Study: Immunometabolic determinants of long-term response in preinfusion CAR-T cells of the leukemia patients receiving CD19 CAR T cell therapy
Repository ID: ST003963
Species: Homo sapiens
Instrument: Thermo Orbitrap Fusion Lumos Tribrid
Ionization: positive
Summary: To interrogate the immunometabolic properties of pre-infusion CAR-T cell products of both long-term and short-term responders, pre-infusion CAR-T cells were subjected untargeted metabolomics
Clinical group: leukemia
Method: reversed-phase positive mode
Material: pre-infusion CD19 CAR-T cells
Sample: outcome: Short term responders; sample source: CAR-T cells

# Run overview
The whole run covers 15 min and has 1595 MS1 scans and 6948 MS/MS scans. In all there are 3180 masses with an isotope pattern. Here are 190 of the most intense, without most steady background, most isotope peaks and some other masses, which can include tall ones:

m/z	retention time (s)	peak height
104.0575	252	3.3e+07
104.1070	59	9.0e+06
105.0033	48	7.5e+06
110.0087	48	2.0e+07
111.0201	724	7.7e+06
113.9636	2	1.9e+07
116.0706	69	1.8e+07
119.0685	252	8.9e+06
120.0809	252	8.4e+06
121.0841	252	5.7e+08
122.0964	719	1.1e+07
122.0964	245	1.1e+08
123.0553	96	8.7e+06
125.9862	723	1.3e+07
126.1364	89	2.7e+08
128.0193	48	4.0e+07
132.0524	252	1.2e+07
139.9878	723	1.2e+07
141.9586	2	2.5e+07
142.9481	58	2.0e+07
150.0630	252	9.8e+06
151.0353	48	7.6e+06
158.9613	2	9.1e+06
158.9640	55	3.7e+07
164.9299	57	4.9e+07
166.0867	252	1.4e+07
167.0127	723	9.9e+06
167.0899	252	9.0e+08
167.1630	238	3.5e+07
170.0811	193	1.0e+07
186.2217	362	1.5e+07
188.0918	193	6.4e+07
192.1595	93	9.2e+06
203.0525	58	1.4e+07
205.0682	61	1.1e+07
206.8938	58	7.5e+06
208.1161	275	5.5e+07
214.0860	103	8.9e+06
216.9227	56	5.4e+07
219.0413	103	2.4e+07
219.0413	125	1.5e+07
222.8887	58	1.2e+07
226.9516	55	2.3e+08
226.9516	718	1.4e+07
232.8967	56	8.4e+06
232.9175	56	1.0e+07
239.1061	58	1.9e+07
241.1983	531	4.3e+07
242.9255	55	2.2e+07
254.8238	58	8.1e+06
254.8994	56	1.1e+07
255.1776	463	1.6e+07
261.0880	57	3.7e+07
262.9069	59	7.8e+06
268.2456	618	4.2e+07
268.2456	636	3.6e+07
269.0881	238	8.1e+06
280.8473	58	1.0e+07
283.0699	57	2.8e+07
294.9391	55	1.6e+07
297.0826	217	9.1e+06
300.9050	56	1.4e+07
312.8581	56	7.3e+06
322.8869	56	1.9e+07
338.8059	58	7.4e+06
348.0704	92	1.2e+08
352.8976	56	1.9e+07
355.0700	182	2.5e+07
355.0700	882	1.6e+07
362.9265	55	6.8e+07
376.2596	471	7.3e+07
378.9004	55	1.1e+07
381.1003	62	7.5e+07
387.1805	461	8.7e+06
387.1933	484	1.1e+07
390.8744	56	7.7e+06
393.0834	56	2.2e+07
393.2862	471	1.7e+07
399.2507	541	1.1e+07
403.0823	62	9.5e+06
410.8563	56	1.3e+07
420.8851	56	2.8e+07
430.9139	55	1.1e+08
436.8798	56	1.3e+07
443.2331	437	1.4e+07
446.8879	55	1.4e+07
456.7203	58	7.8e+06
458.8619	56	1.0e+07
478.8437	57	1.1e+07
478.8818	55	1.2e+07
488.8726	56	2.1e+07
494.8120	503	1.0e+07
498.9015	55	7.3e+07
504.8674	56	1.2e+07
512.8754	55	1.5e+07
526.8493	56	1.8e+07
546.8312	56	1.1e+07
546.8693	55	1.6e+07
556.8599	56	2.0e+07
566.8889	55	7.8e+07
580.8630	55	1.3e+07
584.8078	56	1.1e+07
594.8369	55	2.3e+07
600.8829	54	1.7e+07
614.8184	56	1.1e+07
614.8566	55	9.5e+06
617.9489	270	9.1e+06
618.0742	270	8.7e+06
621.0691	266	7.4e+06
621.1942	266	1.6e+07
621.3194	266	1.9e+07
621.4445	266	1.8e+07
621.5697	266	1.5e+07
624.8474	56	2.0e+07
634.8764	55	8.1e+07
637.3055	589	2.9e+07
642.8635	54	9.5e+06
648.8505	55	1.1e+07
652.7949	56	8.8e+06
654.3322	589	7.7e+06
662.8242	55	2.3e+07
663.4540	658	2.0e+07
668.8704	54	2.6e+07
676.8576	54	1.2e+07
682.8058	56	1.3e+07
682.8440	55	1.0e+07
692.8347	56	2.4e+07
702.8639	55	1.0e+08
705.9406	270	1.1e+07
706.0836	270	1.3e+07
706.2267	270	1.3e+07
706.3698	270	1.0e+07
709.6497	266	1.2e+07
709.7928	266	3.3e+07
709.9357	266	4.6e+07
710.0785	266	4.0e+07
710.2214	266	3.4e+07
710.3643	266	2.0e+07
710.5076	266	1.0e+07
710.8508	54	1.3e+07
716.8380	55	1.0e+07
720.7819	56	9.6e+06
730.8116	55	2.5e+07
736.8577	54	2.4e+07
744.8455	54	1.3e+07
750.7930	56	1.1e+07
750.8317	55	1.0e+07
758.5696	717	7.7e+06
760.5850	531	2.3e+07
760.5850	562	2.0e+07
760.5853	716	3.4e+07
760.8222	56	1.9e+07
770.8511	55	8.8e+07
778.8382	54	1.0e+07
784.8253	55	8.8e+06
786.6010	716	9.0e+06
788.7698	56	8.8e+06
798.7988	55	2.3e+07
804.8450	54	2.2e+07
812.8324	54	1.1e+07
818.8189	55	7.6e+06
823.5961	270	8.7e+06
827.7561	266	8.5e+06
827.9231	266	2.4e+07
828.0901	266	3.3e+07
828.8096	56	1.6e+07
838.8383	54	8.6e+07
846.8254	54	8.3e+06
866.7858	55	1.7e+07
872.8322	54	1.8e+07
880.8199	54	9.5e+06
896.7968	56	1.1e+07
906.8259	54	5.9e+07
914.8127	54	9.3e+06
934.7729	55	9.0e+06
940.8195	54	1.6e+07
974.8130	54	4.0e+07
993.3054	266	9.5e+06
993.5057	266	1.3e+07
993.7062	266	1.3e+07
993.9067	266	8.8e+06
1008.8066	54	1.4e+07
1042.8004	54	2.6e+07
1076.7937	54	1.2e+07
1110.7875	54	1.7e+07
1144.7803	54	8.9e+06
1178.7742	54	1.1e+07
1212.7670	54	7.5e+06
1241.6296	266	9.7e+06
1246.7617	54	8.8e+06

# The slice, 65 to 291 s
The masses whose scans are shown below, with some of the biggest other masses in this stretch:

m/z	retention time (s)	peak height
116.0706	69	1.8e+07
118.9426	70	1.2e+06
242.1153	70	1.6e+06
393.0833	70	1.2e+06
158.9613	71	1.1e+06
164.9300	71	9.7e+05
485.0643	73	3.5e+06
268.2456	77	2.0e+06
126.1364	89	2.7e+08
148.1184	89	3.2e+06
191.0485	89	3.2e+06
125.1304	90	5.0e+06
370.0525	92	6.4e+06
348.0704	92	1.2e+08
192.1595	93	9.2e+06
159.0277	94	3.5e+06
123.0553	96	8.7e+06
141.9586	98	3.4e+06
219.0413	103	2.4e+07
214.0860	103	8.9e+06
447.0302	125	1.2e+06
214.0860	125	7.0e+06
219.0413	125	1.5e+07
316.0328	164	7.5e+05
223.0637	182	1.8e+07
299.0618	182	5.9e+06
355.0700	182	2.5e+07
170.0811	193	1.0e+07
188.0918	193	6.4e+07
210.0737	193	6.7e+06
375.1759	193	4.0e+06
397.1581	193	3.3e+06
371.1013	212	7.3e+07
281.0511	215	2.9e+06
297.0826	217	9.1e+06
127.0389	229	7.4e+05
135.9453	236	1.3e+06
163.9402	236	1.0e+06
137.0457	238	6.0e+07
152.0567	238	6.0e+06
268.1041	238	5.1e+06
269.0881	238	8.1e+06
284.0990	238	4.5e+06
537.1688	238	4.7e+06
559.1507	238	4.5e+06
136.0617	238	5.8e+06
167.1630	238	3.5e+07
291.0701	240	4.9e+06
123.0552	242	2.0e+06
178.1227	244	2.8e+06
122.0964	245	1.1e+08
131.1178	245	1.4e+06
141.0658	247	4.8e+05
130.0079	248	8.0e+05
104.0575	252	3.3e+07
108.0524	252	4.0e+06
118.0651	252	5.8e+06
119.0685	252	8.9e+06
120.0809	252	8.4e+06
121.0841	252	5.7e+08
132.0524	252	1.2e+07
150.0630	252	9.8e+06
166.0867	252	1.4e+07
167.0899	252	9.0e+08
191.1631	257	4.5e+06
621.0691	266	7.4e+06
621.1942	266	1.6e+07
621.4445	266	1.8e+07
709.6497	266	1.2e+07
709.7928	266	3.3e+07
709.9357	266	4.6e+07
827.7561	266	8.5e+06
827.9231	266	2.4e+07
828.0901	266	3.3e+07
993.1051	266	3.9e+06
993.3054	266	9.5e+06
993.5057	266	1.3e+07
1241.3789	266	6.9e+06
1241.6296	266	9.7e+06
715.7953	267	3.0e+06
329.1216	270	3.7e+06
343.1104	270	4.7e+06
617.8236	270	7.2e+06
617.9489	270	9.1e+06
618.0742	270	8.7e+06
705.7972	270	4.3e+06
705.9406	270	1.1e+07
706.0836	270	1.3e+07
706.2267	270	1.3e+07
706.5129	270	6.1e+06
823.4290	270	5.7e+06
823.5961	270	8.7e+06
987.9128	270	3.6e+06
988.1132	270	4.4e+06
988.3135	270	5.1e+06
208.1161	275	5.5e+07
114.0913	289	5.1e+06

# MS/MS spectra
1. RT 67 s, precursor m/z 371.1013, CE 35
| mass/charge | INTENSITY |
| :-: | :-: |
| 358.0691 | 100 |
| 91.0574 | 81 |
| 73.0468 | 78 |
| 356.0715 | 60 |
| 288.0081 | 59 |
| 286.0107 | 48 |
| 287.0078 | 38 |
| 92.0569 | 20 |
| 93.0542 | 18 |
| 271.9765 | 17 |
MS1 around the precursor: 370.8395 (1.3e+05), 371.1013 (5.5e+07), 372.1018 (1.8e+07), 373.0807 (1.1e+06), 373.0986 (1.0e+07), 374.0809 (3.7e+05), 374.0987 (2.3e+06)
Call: Likely metal adduct ion. (p = 0.50)

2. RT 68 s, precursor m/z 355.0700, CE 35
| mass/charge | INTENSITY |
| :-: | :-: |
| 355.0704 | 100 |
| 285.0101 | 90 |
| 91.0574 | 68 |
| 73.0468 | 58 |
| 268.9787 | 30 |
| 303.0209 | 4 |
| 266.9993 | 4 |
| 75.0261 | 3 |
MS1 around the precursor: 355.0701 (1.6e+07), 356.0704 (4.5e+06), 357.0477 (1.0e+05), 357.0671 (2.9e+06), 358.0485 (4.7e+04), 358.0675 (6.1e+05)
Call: Likely siloxane background ion. (p = 0.95)

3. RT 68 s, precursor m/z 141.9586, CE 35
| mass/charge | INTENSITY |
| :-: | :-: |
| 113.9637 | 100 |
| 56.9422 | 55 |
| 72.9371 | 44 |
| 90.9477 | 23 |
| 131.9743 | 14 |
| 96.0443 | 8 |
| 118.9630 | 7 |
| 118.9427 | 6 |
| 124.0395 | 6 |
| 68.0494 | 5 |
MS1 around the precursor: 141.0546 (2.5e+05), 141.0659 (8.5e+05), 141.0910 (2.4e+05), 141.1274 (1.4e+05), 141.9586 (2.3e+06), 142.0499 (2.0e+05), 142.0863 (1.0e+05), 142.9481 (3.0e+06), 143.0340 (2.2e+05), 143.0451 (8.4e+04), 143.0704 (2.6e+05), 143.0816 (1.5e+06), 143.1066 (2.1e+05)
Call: Probably not a sample metabolite as such: iron adduct ion, FeC3H4NO2+. (p = 0.97)

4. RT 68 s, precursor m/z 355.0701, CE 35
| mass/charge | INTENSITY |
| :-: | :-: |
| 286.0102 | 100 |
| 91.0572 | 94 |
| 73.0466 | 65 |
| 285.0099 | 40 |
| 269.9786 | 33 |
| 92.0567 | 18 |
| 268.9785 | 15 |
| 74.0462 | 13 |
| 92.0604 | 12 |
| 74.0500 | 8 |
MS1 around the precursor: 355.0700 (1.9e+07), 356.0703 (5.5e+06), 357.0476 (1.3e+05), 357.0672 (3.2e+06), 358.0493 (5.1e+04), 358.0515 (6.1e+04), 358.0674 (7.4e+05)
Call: Likely siloxane background ion. A better scan would help confirm this. (p = 0.93)

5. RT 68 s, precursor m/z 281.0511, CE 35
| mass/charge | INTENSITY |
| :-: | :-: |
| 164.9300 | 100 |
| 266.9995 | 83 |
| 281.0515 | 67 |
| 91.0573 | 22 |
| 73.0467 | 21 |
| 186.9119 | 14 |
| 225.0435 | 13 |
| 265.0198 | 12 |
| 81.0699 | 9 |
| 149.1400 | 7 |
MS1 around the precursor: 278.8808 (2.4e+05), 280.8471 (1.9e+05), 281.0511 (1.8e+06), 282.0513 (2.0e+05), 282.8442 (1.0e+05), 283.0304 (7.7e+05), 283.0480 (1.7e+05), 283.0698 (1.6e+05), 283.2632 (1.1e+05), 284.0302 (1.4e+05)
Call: Likely siloxane background ion. (p = 0.95)

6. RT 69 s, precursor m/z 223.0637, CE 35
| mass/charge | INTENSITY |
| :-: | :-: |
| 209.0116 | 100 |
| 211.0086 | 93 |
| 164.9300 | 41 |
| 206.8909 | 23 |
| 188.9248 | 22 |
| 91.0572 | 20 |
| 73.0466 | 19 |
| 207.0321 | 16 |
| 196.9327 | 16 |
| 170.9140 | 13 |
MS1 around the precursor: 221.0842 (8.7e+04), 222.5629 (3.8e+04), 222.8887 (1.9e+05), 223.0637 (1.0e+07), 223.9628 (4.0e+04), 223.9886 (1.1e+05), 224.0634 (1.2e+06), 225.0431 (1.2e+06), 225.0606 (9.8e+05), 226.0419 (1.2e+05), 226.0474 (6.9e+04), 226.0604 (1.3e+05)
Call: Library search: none. No formula scored well.

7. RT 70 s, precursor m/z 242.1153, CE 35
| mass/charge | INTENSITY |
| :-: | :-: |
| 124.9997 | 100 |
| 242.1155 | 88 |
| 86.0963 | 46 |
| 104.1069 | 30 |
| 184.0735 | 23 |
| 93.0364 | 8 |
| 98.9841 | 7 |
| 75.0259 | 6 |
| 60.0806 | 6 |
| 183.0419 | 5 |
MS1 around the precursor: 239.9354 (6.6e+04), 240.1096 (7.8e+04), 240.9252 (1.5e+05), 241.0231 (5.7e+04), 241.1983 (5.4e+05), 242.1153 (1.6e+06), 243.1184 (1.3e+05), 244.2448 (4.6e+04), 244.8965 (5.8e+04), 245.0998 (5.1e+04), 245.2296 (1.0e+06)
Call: Ion formula C8H21NO5P+; adduct and structure open. (p = 0.95).
Chance of each structure: 0.17 C[N+](C)(C)CCOP(=O)(O)OCCCO as [M+H]+; 0.10 CC(O)COP(=O)([O-])OCC[N+](C)(C)C as [M+H]+ (in silico); 0.05 CC(CO)OP(=O)([O-])OCC[N+](C)(C)C as [M+H]+ (in silico); 0.68 other
Peak assignments: 60.0806 C3H10N+; 86.0963 C5H12N+; 98.9841 H4O4P+; 104.1069 C5H14NO+; 124.9997 C2H6O4P+; 183.0419 C5H12O5P+; 184.0735 C5H15NO4P+; 242.1155 precursor

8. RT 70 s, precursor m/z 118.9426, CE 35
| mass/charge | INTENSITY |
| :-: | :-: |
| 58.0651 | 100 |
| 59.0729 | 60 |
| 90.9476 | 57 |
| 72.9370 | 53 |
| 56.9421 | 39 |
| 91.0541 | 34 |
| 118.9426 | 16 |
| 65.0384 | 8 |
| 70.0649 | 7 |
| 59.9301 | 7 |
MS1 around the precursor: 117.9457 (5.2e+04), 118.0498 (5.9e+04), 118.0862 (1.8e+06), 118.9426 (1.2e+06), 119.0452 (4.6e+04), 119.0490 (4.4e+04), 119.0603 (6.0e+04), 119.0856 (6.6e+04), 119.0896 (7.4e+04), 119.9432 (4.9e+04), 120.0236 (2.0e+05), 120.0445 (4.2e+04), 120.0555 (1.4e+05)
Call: Probably not a sample metabolite as such: iron adduct ion, FeCH3O3+. (p = 0.97)

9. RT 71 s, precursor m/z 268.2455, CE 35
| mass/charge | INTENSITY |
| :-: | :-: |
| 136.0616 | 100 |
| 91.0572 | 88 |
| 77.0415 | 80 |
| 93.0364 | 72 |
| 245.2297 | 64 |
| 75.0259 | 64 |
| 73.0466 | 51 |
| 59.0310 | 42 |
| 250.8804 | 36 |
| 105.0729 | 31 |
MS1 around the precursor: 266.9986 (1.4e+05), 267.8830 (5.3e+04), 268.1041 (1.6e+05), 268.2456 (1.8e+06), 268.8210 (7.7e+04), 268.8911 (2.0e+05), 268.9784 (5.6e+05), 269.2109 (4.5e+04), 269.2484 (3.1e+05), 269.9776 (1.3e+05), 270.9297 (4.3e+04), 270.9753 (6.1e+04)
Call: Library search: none. No formula scored well.

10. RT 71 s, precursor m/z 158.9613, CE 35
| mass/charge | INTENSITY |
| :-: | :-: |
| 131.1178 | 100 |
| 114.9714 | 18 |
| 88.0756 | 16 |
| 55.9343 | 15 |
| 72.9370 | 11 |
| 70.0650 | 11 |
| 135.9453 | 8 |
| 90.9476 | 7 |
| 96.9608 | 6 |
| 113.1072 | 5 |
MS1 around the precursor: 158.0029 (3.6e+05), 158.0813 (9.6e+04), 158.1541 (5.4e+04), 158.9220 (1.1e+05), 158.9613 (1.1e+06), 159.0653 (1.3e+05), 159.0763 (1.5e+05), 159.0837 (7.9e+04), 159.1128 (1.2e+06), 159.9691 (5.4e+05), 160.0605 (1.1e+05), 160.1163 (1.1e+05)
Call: Likely salt cluster ion. (p = 0.97) The spectrum may be mixed.

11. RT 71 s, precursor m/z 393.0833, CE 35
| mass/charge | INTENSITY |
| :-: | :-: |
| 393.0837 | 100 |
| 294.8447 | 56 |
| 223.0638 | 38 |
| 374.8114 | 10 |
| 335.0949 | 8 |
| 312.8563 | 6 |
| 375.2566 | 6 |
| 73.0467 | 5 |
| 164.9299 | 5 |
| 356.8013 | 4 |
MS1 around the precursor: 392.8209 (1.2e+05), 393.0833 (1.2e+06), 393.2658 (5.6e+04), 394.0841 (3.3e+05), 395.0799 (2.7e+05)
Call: Likely siloxane background ion. (p = 0.95)

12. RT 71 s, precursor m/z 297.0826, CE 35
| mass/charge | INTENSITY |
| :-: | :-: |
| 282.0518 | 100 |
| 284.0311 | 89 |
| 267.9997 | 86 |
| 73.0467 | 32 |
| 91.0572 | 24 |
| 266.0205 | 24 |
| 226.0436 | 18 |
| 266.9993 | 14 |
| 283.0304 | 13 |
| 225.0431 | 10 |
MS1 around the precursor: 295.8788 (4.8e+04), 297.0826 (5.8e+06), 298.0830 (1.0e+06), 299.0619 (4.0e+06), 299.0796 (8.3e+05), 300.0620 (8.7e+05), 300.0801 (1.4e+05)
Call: Likely metal adduct ion. (p = 0.81)

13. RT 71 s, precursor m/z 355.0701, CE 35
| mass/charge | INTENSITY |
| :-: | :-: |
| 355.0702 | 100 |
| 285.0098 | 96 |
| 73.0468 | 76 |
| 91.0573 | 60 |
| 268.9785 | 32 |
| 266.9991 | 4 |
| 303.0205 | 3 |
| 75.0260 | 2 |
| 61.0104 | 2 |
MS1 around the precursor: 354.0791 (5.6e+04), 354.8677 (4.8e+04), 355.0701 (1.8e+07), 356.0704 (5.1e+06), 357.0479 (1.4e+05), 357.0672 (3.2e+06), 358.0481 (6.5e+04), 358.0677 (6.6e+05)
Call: Likely siloxane background ion. (p = 0.95)

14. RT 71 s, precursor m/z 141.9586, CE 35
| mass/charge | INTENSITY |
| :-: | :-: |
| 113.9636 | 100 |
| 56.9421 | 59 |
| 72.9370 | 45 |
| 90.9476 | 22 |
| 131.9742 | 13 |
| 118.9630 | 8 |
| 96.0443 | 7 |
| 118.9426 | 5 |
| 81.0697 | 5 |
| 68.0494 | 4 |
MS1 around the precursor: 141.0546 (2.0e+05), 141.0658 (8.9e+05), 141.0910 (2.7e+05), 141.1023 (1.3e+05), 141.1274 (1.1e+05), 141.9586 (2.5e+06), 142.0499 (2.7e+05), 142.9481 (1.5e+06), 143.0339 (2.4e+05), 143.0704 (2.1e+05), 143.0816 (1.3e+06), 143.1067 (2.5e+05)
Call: Probably not a sample metabolite as such: iron adduct ion, FeC3H4NO2+. (p = 0.97)

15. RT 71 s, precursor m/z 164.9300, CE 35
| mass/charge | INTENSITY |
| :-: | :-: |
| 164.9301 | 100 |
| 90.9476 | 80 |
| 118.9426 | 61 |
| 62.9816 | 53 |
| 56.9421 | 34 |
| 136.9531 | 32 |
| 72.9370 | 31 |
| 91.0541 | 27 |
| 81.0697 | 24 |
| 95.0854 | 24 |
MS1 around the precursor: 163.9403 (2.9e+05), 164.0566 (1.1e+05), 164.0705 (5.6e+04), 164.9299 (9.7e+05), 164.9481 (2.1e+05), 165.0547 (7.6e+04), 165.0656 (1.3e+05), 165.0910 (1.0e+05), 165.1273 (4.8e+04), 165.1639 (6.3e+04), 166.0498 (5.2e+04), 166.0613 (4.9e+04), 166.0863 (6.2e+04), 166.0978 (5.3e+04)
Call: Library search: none. No formula scored well.

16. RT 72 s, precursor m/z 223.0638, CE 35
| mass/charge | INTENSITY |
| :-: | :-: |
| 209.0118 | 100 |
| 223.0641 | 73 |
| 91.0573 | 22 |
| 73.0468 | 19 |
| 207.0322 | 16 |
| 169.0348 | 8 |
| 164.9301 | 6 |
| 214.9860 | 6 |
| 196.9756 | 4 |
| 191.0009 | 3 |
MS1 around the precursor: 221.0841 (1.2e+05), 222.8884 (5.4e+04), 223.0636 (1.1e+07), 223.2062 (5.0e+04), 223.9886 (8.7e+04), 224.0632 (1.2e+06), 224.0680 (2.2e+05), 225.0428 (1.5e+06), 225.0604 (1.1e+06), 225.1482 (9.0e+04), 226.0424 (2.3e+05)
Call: Likely metal adduct ion. (p = 0.55)

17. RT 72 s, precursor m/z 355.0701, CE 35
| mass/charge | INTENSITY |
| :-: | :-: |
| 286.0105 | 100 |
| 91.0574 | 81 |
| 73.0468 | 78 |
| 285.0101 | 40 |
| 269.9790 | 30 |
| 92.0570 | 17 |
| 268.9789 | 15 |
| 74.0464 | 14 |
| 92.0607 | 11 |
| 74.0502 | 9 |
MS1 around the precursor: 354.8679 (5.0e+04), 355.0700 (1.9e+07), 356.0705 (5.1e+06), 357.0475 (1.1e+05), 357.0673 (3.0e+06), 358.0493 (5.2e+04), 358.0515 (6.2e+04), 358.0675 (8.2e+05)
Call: Likely siloxane background ion. A better scan would help confirm this. (p = 0.93)

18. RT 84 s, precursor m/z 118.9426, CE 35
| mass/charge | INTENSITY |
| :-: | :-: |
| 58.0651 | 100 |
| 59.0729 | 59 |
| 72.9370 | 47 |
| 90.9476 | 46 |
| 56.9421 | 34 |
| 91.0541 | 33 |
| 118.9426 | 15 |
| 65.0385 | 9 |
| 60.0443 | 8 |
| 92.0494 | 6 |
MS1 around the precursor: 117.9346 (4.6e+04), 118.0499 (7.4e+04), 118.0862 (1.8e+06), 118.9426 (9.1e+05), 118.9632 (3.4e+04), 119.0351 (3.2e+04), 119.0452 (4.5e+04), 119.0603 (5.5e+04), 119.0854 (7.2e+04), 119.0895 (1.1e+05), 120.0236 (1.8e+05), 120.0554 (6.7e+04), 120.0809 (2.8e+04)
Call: Probably not a sample metabolite as such: iron adduct ion, FeCH3O3+. (p = 0.97)

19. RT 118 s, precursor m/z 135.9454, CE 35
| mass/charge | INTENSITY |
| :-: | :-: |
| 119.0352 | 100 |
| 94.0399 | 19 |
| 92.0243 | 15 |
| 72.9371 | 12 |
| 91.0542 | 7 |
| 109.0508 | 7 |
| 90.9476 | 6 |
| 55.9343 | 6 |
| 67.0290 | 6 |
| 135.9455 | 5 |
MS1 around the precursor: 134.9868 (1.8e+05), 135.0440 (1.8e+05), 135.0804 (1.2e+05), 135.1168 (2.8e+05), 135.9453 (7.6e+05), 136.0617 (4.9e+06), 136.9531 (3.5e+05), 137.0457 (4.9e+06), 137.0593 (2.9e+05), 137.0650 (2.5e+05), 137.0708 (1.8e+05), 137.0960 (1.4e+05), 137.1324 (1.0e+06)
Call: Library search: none. No formula scored well. The spectrum may be mixed.

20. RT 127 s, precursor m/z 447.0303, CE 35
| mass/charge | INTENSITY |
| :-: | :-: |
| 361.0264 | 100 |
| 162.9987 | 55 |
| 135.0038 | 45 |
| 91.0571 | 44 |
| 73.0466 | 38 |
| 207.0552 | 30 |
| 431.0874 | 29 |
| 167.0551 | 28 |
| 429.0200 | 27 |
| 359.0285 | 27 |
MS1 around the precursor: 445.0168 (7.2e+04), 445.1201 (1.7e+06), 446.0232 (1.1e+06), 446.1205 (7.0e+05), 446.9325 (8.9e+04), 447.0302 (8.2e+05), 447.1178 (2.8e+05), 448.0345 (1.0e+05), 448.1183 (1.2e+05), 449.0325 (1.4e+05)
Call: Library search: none. No formula scored well. Losses from the precursor: H2O to 429.0200.

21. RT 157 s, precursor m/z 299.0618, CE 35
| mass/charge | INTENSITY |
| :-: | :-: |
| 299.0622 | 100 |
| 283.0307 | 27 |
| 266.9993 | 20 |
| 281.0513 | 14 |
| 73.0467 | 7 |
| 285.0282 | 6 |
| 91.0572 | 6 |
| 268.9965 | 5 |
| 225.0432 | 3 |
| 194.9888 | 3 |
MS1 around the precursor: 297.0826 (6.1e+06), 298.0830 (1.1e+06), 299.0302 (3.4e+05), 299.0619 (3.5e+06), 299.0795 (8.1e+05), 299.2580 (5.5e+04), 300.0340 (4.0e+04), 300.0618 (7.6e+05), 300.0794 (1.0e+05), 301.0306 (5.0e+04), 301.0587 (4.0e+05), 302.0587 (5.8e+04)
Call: Likely metal adduct ion. (p = 0.52)

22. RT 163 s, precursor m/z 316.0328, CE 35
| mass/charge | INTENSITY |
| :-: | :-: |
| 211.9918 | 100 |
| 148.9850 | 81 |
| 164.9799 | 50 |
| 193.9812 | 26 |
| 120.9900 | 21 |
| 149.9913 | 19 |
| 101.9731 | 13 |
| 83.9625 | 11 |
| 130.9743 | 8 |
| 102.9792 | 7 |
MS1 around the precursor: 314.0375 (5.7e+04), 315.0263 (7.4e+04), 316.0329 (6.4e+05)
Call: Likely inorganic or metal-containing ion. (p = 0.80)

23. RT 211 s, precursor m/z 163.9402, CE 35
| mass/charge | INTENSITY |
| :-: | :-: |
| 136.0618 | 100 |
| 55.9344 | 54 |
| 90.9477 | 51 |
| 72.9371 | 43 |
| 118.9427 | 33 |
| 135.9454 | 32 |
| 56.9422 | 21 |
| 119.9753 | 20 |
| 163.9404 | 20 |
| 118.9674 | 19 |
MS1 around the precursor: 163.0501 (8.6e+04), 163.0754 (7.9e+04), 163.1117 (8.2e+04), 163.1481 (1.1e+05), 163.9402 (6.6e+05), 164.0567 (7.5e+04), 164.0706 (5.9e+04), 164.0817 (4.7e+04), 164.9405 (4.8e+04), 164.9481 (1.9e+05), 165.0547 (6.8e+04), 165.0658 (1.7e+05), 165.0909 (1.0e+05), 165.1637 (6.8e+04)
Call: Likely inorganic or metal-containing ion. (p = 0.80)

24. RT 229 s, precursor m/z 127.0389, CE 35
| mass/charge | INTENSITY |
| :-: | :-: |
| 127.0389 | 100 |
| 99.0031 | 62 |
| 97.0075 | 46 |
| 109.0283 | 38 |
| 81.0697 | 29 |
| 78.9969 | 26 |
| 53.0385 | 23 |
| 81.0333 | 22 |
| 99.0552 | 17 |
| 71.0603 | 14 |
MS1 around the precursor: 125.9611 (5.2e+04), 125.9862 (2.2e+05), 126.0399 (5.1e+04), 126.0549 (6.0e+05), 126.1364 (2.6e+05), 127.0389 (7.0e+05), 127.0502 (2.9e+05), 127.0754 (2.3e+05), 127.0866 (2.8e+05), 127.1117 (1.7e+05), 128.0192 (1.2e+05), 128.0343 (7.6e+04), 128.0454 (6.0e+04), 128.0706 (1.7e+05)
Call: Best ion formula, uncertain: C6H7O3+. The spectrum may be mixed.

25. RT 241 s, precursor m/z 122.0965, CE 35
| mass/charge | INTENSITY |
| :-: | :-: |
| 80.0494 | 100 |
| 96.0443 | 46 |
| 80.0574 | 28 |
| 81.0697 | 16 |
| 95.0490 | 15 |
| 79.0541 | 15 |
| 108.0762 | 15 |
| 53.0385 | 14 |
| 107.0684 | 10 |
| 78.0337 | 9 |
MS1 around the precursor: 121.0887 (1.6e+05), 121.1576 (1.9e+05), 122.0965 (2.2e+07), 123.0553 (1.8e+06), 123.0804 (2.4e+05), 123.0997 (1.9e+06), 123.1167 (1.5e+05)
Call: Ion formula C8H12N+; adduct and structure open. (p = 0.97).
Peak assignments: 53.0385 C4H5+; 78.0337 C5H4N+; 79.0541 C6H7+; 80.0494 C5H6N+; 81.0697 C6H9+

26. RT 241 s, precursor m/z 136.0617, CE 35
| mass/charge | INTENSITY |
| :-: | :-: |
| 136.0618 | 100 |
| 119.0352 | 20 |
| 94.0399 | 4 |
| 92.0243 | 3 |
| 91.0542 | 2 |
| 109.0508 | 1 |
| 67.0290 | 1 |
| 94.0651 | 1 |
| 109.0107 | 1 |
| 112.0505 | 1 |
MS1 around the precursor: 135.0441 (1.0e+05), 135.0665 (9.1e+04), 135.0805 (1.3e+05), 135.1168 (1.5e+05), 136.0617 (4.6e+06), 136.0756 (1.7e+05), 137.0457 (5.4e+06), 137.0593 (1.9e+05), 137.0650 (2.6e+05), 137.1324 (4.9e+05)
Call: Neutral formula C5H5N5 ([M+H]+); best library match Adenine, SMILES Nc1ncnc2[nH]cnc12.
Peak assignments: 67.0290 C3H3N2+; 92.0243 C4H2N3+; 94.0399 C4H4N3+; 109.0508 C4H5N4+; 119.0352 C5H3N4+; 136.0618 precursor

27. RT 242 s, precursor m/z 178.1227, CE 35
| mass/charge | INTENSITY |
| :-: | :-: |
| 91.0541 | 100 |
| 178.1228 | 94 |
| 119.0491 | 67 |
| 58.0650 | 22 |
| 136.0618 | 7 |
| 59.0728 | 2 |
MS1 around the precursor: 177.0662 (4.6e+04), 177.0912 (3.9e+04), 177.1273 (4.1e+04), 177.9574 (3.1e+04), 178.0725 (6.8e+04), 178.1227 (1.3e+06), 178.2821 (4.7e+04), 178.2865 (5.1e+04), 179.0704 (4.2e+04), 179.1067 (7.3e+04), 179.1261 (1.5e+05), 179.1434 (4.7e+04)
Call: C11H16NO+; most likely C11H15NO as [M+H]+. No structure assigned. (p = 0.89).
Peak assignments: 58.0650 C3H8N+; 91.0541 C7H7+; 119.0491 C8H7O+; 178.1228 precursor

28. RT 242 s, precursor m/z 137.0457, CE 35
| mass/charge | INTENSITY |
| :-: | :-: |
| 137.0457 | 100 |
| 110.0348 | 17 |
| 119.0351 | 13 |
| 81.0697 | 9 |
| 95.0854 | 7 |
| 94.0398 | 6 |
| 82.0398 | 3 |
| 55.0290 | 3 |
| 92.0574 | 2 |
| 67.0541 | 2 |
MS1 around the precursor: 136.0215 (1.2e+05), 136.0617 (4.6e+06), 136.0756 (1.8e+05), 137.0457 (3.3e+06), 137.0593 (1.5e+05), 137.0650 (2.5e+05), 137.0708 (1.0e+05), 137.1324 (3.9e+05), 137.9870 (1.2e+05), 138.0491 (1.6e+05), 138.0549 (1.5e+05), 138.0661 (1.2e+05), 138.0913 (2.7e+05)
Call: Hypoxanthine, C5H4N4O, [M+H]+, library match (level 2). SMILES O=c1[nH]cnc2[nH]cnc12.
Peak assignments: 55.0290 C2H3N2+; 82.0398 C3H4N3+; 94.0398 C4H4N3+; 110.0348 C4H4N3O+; 119.0351 C5H3N4+; 137.0457 precursor

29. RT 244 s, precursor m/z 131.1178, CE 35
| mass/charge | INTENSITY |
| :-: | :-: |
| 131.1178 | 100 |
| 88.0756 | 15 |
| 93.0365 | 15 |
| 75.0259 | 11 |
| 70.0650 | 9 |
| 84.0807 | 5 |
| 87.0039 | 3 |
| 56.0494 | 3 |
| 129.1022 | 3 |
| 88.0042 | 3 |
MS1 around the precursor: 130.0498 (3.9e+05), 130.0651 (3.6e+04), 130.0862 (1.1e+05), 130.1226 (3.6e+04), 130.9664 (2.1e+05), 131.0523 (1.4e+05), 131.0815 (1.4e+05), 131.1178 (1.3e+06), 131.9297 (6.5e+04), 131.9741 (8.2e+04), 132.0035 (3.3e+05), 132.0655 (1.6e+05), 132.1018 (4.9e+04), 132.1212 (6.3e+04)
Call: Ion formula C6H15N2O+; adduct and structure open. (p = 0.99). Likely class: Diazinanes. May be an in-source fragment.
Peak assignments: 56.0494 C3H6N+; 70.0650 C4H8N+; 84.0807 C5H10N+; 88.0756 C4H10NO+; 131.1178 precursor

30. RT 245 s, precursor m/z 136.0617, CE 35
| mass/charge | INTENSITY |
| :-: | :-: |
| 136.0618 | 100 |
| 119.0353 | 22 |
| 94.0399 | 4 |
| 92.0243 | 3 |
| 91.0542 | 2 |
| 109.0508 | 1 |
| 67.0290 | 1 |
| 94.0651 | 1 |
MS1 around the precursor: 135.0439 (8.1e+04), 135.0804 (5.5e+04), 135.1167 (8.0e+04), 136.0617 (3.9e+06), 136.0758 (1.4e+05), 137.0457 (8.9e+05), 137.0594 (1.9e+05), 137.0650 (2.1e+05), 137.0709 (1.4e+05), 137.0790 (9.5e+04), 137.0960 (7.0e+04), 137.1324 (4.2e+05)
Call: [M+H]+, C5H5N5, Nc1ncnc2[nH]cnc12, Adenine [level 2].
Peak assignments: 67.0290 C3H3N2+; 92.0243 C4H2N3+; 94.0399 C4H4N3+; 109.0508 C4H5N4+; 119.0353 C5H3N4+; 136.0618 precursor

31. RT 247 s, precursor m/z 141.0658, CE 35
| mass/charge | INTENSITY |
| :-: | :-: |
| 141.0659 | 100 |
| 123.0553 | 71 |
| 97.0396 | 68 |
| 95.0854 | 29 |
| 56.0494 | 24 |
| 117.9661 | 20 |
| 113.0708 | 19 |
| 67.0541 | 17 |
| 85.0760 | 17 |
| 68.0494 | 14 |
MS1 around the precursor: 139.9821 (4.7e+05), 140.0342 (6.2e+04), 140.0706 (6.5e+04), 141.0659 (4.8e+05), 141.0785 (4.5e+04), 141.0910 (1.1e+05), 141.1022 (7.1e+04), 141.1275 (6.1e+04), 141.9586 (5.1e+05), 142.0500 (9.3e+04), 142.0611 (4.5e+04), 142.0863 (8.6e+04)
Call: Ion formula C6H9N2O2+; adduct and structure open. (p = 0.95).
Peak assignments: 56.0494 C3H6N+; 67.0541 C5H7+; 68.0494 C4H6N+; 85.0760 C4H9N2+; 97.0396 C4H5N2O+; 113.0708 C5H9N2O+; 123.0553 C6H7N2O+; 141.0659 precursor

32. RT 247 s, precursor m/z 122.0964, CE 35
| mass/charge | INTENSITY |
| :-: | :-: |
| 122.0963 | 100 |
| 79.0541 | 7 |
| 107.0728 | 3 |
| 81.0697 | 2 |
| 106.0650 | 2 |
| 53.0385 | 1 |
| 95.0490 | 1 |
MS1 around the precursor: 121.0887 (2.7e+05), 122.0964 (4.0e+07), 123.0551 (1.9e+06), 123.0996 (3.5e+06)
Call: Ion formula C8H12N+; adduct and structure open. (p = 1.00). Likely class: Pyridines and derivatives.
Peak assignments: 53.0385 C4H5+; 79.0541 C6H7+; 81.0697 C6H9+; 106.0650 C7H8N+; 107.0728 C7H9N+•; 122.0963 precursor

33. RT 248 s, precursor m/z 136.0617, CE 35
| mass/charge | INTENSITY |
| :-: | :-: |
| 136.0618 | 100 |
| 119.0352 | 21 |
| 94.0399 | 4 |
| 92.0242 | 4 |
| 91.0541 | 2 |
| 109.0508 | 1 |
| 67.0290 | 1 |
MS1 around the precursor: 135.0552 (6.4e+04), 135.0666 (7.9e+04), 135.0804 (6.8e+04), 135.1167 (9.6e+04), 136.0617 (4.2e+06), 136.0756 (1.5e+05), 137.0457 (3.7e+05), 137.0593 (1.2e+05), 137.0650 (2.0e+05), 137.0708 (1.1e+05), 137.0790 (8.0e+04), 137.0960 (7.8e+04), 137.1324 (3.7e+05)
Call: Putatively Adenine (C5H5N5, [M+H]+): Nc1ncnc2[nH]cnc12. Class: Imidazopyrimidines.
Peak assignments: 67.0290 C3H3N2+; 92.0242 C4H2N3+; 94.0399 C4H4N3+; 109.0508 C4H5N4+; 119.0352 C5H3N4+; 136.0618 precursor

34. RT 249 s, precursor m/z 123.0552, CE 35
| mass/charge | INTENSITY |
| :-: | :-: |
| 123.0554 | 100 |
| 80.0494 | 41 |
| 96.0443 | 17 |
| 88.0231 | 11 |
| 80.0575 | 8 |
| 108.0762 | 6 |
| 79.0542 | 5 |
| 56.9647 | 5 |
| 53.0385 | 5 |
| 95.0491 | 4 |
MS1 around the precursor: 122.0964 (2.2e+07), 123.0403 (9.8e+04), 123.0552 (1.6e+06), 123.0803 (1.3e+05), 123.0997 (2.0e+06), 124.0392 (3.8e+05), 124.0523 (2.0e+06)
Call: Formula C6H6N2O, ion [M+H]+. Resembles Nicotinamide (NC(=O)c1cccnc1) but not peak for peak; possibly an isomer. Ambiguous: Isonicotinamide (NC(=O)c1ccncc1) fits too. Compound class: Organoheterocyclic compounds / Pyridines and derivatives.
Peak assignments: 53.0385 C4H5+; 80.0494 C5H6N+; 96.0443 C5H6NO+; 123.0554 precursor

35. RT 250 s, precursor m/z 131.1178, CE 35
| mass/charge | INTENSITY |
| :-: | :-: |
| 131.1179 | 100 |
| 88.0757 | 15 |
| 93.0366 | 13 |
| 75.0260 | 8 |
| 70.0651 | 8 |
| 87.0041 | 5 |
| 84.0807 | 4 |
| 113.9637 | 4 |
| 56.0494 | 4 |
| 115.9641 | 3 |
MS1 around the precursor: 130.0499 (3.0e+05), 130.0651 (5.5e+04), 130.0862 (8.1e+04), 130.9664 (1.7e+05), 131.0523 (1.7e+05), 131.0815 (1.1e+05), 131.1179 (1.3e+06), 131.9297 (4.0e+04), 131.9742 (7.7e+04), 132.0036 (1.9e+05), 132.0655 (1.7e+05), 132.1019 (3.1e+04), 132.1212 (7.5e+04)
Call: Ion formula C6H15N2O+; adduct and structure open. (p = 0.99). Likely class: Diazinanes. May be an in-source fragment.
Peak assignments: 56.0494 C3H6N+; 70.0651 C4H8N+; 84.0807 C5H10N+; 88.0757 C4H10NO+; 131.1179 precursor

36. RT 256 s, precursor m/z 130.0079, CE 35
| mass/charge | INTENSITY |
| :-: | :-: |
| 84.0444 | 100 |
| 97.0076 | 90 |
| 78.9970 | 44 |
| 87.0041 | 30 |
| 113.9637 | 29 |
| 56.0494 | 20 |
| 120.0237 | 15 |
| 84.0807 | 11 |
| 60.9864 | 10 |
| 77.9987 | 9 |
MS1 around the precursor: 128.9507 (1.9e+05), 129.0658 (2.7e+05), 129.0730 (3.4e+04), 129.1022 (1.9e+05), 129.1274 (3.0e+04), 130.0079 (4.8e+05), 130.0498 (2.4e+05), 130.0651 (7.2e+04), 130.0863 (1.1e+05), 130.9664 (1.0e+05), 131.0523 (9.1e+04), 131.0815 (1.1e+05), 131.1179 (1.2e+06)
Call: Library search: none. No formula scored well.

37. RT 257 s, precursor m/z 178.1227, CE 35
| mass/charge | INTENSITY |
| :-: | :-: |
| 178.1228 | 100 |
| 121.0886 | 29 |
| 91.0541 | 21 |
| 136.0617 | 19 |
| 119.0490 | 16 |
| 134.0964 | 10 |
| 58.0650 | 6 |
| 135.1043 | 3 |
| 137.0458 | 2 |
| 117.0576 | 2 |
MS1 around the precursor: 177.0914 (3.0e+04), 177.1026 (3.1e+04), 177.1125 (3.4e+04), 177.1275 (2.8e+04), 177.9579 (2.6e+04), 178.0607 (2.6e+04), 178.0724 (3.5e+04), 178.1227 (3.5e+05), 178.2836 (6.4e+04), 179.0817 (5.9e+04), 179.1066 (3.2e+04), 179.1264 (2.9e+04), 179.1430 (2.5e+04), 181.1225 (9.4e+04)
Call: Ion formula C11H16NO+; adduct and structure open. (p = 0.96).
Chance of each structure for C11H16NO [M]+: 0.14 (4-acetylphenyl)-trimethylazanium, CC(=O)c1ccc([N+](C)(C)C)cc1; 0.10 (3-acetylphenyl)-trimethylazanium, CC(=O)c1cccc([N+](C)(C)C)c1; 0.05 trimethyl(phenacyl)azanium, C[N+](C)(C)CC(=O)c1ccccc1; 0.05 (2-acetylphenyl)-trimethylazanium, CC(=O)c1ccccc1[N+](C)(C)C; 0.66 other
Peak assignments: 58.0650 C3H8N+; 91.0541 C7H7+; 119.0490 C8H7O+; 121.0886 C8H11N+•; 134.0964 C9H12N+; 178.1228 precursor

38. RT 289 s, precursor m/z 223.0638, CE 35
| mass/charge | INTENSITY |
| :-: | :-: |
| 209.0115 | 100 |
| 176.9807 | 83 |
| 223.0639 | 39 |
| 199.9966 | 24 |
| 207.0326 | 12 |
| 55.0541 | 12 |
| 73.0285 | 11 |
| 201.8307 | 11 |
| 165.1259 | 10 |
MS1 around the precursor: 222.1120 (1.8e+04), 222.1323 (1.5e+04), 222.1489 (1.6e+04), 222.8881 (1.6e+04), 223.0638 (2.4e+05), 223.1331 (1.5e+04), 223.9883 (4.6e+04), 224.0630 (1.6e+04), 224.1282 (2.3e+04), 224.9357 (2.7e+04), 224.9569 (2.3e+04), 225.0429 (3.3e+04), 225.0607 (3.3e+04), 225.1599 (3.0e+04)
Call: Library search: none. No formula scored well. Small ions: 73.0285 C3H5O2+, 55.0541 C4H7+.

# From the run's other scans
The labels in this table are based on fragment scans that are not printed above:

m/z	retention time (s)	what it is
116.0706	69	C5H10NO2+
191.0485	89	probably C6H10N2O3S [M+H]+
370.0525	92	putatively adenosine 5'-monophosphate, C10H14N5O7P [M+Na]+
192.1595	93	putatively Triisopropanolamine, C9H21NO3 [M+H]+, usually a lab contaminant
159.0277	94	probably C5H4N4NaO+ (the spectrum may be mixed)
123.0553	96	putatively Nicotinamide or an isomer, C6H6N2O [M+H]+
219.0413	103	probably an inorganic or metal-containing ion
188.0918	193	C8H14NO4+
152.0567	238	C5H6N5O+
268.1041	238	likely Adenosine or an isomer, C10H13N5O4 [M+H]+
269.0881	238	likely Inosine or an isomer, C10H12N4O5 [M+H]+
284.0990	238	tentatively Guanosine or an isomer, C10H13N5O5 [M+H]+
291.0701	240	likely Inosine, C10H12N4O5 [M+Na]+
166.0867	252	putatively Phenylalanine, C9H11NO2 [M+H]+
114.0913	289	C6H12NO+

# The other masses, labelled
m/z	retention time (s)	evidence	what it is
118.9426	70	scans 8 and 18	probably an iron adduct ion
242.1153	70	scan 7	C8H21NO5P+
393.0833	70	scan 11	probably a siloxane background ion
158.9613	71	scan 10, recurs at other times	probably a salt cluster ion (perhaps background, or a peak's tail)
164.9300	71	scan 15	not assigned
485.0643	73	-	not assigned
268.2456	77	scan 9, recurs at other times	not assigned (perhaps background, or a peak's tail)
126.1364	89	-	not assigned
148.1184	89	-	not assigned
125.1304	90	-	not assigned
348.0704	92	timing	probably [M+H]+ of the molecule that gives 370.0525 (putatively adenosine 5'-monophosphate)
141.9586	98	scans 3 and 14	probably an iron adduct ion
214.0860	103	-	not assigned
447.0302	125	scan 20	not assigned
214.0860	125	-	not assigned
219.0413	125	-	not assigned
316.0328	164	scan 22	probably an inorganic or metal-containing ion
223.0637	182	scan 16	probably a metal adduct ion
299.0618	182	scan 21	probably a metal adduct ion
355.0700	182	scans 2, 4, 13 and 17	probably a siloxane background ion
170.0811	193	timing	probably [M+H-H2O]+ of the molecule that gives 188.0918 (C8H13NO4)
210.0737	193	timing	probably [M+Na]+ of the molecule that gives 188.0918 (C8H13NO4)
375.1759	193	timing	probably [2M+H]+ of the molecule that gives 188.0918 (C8H13NO4)
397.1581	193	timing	probably [2M+Na]+ of the molecule that gives 188.0918 (C8H13NO4)
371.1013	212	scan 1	probably a metal adduct ion
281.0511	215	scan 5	probably a siloxane background ion
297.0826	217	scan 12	probably a metal adduct ion
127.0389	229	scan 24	tentatively C6H7O3+ (the spectrum may be mixed)
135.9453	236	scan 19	not assigned
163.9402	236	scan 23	probably an inorganic or metal-containing ion
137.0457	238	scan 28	putatively Hypoxanthine, C5H4N4O [M+H]+
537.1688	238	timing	probably [2M+H]+ of the molecule that gives 269.0881 (likely Inosine or an isomer)
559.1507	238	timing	probably [2M+Na]+ of the molecule that gives 269.0881 (likely Inosine or an isomer)
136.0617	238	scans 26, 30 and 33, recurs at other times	putatively Adenine, C5H5N5 [M+H]+ (perhaps background, or a peak's tail)
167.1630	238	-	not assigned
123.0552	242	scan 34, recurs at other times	tentatively Nicotinamide or an isomer, C6H6N2O [M+H]+ (perhaps background, or a peak's tail)
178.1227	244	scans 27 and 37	probably C11H15NO [M+H]+
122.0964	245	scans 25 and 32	C8H12N+
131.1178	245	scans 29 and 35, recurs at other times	C6H15N2O+ (perhaps background, or a peak's tail)
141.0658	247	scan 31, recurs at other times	C6H9N2O2+ (perhaps background, or a peak's tail)
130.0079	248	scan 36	not assigned
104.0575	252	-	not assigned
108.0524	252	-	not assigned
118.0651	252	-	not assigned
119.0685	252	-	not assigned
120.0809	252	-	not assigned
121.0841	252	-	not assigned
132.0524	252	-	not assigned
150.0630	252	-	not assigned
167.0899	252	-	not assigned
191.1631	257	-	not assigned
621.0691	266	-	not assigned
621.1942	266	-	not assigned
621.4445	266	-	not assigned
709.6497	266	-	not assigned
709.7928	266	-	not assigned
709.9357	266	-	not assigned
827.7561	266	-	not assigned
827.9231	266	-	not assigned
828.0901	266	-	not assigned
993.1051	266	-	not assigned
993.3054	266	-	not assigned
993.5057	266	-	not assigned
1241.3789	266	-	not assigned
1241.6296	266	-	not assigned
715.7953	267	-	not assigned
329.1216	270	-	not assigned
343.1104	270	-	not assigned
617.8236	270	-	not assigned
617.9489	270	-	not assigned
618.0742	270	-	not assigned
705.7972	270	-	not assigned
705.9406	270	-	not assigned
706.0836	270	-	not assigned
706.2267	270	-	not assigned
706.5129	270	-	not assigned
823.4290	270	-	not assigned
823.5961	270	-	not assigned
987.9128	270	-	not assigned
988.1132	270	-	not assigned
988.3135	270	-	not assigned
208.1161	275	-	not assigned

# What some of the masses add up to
- At 92 s, 2 masses probably come from one molecule, putatively adenosine 5'-monophosphate (C10H14N5O7P): 370.0525 [M+Na]+ and 348.0704 [M+H]+.
- At 193 s, 5 masses probably come from one molecule, C8H13NO4: 188.0918 [M+H]+, 210.0737 [M+Na]+, 170.0811 [M+H-H2O]+, 375.1759 [2M+H]+ and 397.1581 [2M+Na]+.
- At 238 s, 3 masses probably come from one molecule, likely Inosine or an isomer (C10H12N4O5): 269.0881 [M+H]+, 537.1688 [2M+H]+ and 559.1507 [2M+Na]+.